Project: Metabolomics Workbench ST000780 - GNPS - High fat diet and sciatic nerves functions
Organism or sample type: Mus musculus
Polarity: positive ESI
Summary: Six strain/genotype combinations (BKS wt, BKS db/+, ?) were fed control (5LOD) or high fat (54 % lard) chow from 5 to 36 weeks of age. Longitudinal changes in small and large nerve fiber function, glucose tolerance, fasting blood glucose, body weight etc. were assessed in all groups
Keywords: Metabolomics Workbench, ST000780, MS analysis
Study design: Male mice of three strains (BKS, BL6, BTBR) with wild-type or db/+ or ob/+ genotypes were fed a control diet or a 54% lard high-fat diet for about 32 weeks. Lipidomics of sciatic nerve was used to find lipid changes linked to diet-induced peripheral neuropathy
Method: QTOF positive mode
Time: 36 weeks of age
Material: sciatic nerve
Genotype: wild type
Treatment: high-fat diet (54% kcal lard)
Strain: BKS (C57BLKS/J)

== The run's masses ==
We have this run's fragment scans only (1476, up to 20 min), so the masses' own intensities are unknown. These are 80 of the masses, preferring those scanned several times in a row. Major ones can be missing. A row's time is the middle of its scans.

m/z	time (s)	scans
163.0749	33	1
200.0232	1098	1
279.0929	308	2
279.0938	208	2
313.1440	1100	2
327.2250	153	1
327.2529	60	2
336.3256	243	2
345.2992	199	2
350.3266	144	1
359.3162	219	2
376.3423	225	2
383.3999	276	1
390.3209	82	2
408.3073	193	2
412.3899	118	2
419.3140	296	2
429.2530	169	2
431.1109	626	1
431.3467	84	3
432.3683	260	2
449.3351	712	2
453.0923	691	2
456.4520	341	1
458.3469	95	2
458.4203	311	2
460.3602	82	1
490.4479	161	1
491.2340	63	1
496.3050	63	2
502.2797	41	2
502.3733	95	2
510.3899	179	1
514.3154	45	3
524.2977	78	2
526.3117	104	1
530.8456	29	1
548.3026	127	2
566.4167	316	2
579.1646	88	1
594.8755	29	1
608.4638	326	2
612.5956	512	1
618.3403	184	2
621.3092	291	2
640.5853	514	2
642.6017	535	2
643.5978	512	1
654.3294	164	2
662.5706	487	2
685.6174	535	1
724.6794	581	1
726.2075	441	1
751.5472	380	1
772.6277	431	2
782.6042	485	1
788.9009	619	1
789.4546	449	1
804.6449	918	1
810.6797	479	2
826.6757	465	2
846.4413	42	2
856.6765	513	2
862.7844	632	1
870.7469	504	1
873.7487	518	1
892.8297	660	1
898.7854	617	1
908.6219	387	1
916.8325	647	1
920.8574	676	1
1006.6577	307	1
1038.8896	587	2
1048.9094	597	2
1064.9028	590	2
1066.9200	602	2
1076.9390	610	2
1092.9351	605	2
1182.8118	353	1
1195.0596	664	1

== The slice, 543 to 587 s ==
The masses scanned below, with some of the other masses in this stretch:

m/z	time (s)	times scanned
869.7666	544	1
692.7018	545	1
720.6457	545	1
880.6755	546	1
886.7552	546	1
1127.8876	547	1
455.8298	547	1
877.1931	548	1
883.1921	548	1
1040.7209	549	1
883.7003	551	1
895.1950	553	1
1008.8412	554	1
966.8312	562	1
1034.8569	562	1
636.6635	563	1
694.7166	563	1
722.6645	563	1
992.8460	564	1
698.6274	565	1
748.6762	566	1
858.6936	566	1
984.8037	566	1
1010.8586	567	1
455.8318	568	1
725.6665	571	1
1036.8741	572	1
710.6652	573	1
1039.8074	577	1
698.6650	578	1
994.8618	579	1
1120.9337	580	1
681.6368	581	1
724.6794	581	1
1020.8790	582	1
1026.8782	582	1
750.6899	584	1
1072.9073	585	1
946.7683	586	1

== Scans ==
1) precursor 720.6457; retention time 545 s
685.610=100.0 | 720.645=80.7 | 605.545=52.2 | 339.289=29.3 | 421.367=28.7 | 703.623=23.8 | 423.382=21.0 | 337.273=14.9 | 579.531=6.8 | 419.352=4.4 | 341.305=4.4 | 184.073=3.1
diacylglycerol; DG 42:3; C45H82O5; [M+NH4]+. Sum composition; the individual chains are not resolved.
Fragment ions:
  720.645 precursor
  703.623 C45H83O5+ loss of NH3
  685.610 C45H81O4+ loss of H2O + NH3
  423.382 C27H51O3+
  421.367 C27H49O3+
  419.352 C27H47O3+
  341.305 C21H41O3+
  339.289 C21H39O3+
  337.273 C21H37O3+

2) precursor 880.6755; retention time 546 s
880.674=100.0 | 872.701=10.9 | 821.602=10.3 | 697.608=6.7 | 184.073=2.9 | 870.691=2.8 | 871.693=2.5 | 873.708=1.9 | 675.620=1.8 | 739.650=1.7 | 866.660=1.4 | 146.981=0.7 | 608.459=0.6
Composition C49H96NNaO8P+; not identified further.
Fragment ions:
  880.674 precursor
  866.660 C48H94NNaO8P+ loss of CH2
  821.602 C46H87NaO8P+ loss of C3H9N
  146.981 C2H5NaO4P+

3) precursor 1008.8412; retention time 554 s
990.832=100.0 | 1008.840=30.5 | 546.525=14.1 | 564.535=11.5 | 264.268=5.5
Likely formula C60H113NO10 ([M+H]+, ion C60H114NO10+).
Ranked candidates for C60H113NO10 [M+H]+:
  CCCCCCC=CCCCCCCCCCC(=O)OC1C(OCC(NC(=O)C(O)CCCCCCCCCCCCCCCC)C(O)C=CCCCCCCCCCCCCC)OC(CO)C(O)C1O, p=50%
  something else, p=50%
Fragment ions:
  1008.840 precursor
  990.832 C60H112NO9+ loss of H2O
  564.535 C36H70NO3+
  264.268 C18H34N+

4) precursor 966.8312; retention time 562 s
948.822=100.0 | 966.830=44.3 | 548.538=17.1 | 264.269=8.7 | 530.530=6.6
Likely formula C58H111NO9 ([M+H]+, ion C58H112NO9+).
Ranked candidates for C58H111NO9 [M+H]+:
  CCCCCCCCCCCCCC=CC(O)C(COC1OC(CO)C(O)C(O)C1OC(=O)CCCCCCCCCCCCCCC)NC(=O)CCCCCCCCCCCCCCCCC (in silico), p=17%
  CCCCCCCCCCCCCC=CC(O)C(COC1OC(COC(=O)CCCCCCCCCCCCCCC)C(O)C(O)C1O)NC(=O)CCCCCCCCCCCCCCCCC (in silico), p=3%
  something else, p=80%
Fragment ions:
  966.830 precursor
  948.822 C58H110NO8+ loss of H2O
  548.538 C36H70NO2+
  264.269 C18H34N+

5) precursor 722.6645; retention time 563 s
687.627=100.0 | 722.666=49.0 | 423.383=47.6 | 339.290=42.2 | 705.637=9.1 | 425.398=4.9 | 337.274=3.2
The fragments point to diacylglycerol: DG 18:1_24:1, C45H84O5, [M+NH4]+.
Fragment ions:
  722.666 precursor
  705.637 C45H85O5+ loss of NH3
  687.627 C45H83O4+ loss of H2O + NH3
  425.398 C27H53O3+
  423.383 C27H51O3+
  339.290 C21H39O3+

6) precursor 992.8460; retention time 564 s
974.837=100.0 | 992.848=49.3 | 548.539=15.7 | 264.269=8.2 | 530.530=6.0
Likely formula C60H113NO9 ([M+H]+, ion C60H114NO9+).
Ranked candidates for C60H113NO9 [M+H]+:
  CCCCCCCCC=CCCCCCCCC(=O)OCC1OC(OCC(NC(=O)CCCCCCCCCCCCCCCCC)C(O)C=CCCCCCCCCCCCCC)C(O)C(O)C1O (in silico), p=9%
  CCCCCCC=CCCCCCCCCCC(=O)OC1C(OCC(NC(=O)CCCCCCCCCCCCCCCCC)C(O)C=CCCCCCCCCCCCCC)OC(CO)C(O)C1O (in silico), p=6%
  something else, p=85%
Fragment ions:
  992.848 precursor
  974.837 C60H112NO8+ loss of H2O
  548.539 C36H70NO2+
  264.269 C18H34N+

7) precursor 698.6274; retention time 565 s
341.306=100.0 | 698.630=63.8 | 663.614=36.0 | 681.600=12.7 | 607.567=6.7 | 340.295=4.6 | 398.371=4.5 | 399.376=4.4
Composition C42H84NO6+; not identified further.
Fragment ions:
  698.630 precursor
  681.600 C42H81O6+ loss of NH3
  607.567 C39H75O4+ loss of C3H9NO2
  341.306 C21H41O3+

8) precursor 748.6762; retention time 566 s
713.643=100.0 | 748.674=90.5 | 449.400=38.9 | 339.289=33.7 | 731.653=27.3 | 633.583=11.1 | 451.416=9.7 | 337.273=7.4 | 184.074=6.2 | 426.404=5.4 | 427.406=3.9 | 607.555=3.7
DG 18:1_26:2, C47H86O5, [M+NH4]+; diacylglycerol by its class-specific fragments. Chain lengths come from the fragments; sn-positions and double-bond positions are open.
Fragment ions:
  731.653 C47H87O5+ loss of NH3
  713.643 C47H85O4+ loss of H2O + NH3
  633.583 C41H77O4+
  451.416 C29H55O3+
  449.400 C29H53O3+
  339.289 C21H39O3+
  337.273 C21H37O3+

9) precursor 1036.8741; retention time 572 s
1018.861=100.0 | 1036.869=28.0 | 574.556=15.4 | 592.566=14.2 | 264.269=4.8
Likely formula C62H117NO10 ([M+H]+, ion C62H118NO10+).
Fragment ions:
  1036.869 precursor
  1018.861 C62H116NO9+ loss of H2O
  592.566 C38H74NO3+
  574.556 C38H72NO2+
  264.269 C18H34N+

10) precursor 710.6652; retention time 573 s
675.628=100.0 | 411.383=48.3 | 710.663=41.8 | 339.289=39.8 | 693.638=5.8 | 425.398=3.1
Fragments are those of a diacylglycerol. Mass fits DG 18:1_23:0, C44H84O5, as [M+NH4]+. Chain lengths come from the fragments; sn-positions and double-bond positions are open.
Fragment ions:
  710.663 precursor
  693.638 C44H85O5+ loss of NH3
  675.628 C44H83O4+ loss of H2O + NH3
  411.383 C26H51O3+
  339.289 C21H39O3+

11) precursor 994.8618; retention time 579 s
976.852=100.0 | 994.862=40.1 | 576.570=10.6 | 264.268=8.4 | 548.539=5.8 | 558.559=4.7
Likely formula C60H115NO9 ([M+H]+, ion C60H116NO9+).
Ranked candidates for C60H115NO9 [M+H]+:
  CCCCCCCCCCCCCC=CC(O)C(COC1OC(CO)C(O)C(O)C1OC(=O)CCCCCCCCCCCCCCC)NC(=O)CCCCCCCCCCCCCCCCCCC (in silico), p=17%
  CCCCCCCCCCCCCC=CC(O)C(COC1OC(COC(=O)CCCCCCCCCCCCCCC)C(O)C(O)C1O)NC(=O)CCCCCCCCCCCCCCCCCCC (in silico), p=4%
  something else, p=79%
Fragment ions:
  994.862 precursor
  976.852 C60H114NO8+ loss of H2O
  576.570 C38H74NO2+
  558.559 C38H72NO+
  548.539 C36H70NO2+
  264.268 C18H34N+

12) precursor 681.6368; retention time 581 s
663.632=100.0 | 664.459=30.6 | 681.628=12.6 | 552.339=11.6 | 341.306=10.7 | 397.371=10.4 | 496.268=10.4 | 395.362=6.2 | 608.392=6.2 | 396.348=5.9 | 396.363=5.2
Tentative composition C43H85O5+.
Fragment ions:
  663.632 C43H83O4+ loss of H2O
  397.371 C25H49O3+
  341.306 C21H41O3+

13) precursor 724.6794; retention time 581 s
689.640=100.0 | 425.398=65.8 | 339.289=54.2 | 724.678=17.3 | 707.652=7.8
[M+NH4]+ of DG 18:1_24:0, C45H86O5 (rule-based lipid annotation). Double-bond positions are not determined.
Fragment ions:
  724.678 precursor
  707.652 C45H87O5+ loss of NH3
  425.398 C27H53O3+
  339.289 C21H39O3+

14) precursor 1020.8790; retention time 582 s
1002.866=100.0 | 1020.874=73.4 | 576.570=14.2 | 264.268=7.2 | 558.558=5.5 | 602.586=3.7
Likely formula C62H117NO9 ([M+H]+, ion C62H118NO9+). Likely class: Sphingolipids.
Ranked candidates for C62H117NO9 [M+H]+:
  CCCCCCC=CCCCCCCCCCC(=O)OC1C(OCC(NC(=O)CCCCCCCCCCCCCCCCCCC)C(O)C=CCCCCCCCCCCCCC)OC(CO)C(O)C1O (in silico), p=9%
  CCCCCCCCC=CCCCCCCCC(=O)OCC1OC(OCC(NC(=O)CCCCCCCCCCCCCCCCCCC)C(O)C=CCCCCCCCCCCCCC)C(O)C(O)C1O (in silico), p=5%
  something else, p=86%
Fragment ions:
  1020.874 precursor
  1002.866 C62H116NO8+ loss of H2O
  576.570 C38H74NO2+
  264.268 C18H34N+

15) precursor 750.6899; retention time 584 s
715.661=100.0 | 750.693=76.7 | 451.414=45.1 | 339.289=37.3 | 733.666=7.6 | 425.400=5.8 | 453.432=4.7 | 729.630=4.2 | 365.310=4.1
Likely formula C47H88O5 ([M+NH4]+, ion C47H92NO5+). Likely class: Glycerolipids.
Fragment ions:
  750.693 precursor
  715.661 C47H87O4+ loss of H2O + NH3
  453.432 C29H57O3+
  451.414 C29H55O3+
  425.400 C27H53O3+
  339.289 C21H39O3+

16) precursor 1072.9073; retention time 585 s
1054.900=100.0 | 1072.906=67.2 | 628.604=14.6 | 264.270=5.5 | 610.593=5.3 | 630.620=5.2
Lipid HexCer 60:5;O3 (C66H121NO9, [M+H]+); chains and positions are not fixed.
Fragment ions:
  1072.906 precursor
  1054.900 C66H120NO8+ loss of H2O
  630.620 C42H80NO2+
  628.604 C42H78NO2+
  610.593 C42H76NO+
  264.270 C18H34N+

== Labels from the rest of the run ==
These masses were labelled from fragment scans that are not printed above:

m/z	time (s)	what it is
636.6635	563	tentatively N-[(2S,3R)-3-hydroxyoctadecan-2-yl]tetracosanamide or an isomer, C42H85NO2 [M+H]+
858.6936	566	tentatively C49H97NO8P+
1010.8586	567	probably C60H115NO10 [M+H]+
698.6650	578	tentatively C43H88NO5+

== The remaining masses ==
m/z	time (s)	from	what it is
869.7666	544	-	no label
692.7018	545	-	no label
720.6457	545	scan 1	DG 42:3, C45H82O5 [M+NH4]+
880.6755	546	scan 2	C49H96NNaO8P+
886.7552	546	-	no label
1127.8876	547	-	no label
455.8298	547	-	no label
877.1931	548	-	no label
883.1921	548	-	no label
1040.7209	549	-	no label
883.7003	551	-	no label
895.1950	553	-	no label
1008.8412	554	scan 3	probably C60H113NO10 [M+H]+
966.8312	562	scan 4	probably C58H111NO9 [M+H]+
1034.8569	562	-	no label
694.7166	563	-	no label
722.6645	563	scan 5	DG 18:1_24:1, C45H84O5 [M+NH4]+
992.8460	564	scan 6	probably C60H113NO9 [M+H]+
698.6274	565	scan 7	C42H84NO6+
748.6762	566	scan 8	DG 18:1_26:2, C47H86O5 [M+NH4]+
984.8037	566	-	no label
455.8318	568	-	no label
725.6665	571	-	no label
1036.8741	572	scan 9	probably C62H117NO10 [M+H]+
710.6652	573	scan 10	DG 18:1_23:0, C44H84O5 [M+NH4]+
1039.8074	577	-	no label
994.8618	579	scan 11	probably C60H115NO9 [M+H]+
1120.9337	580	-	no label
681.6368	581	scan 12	tentatively C43H85O5+
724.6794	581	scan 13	DG 18:1_24:0, C45H86O5 [M+NH4]+
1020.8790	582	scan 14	probably C62H117NO9 [M+H]+
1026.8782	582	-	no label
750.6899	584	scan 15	probably C47H88O5 [M+NH4]+
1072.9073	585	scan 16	HexCer 60:5;O3, C66H121NO9 [M+H]+
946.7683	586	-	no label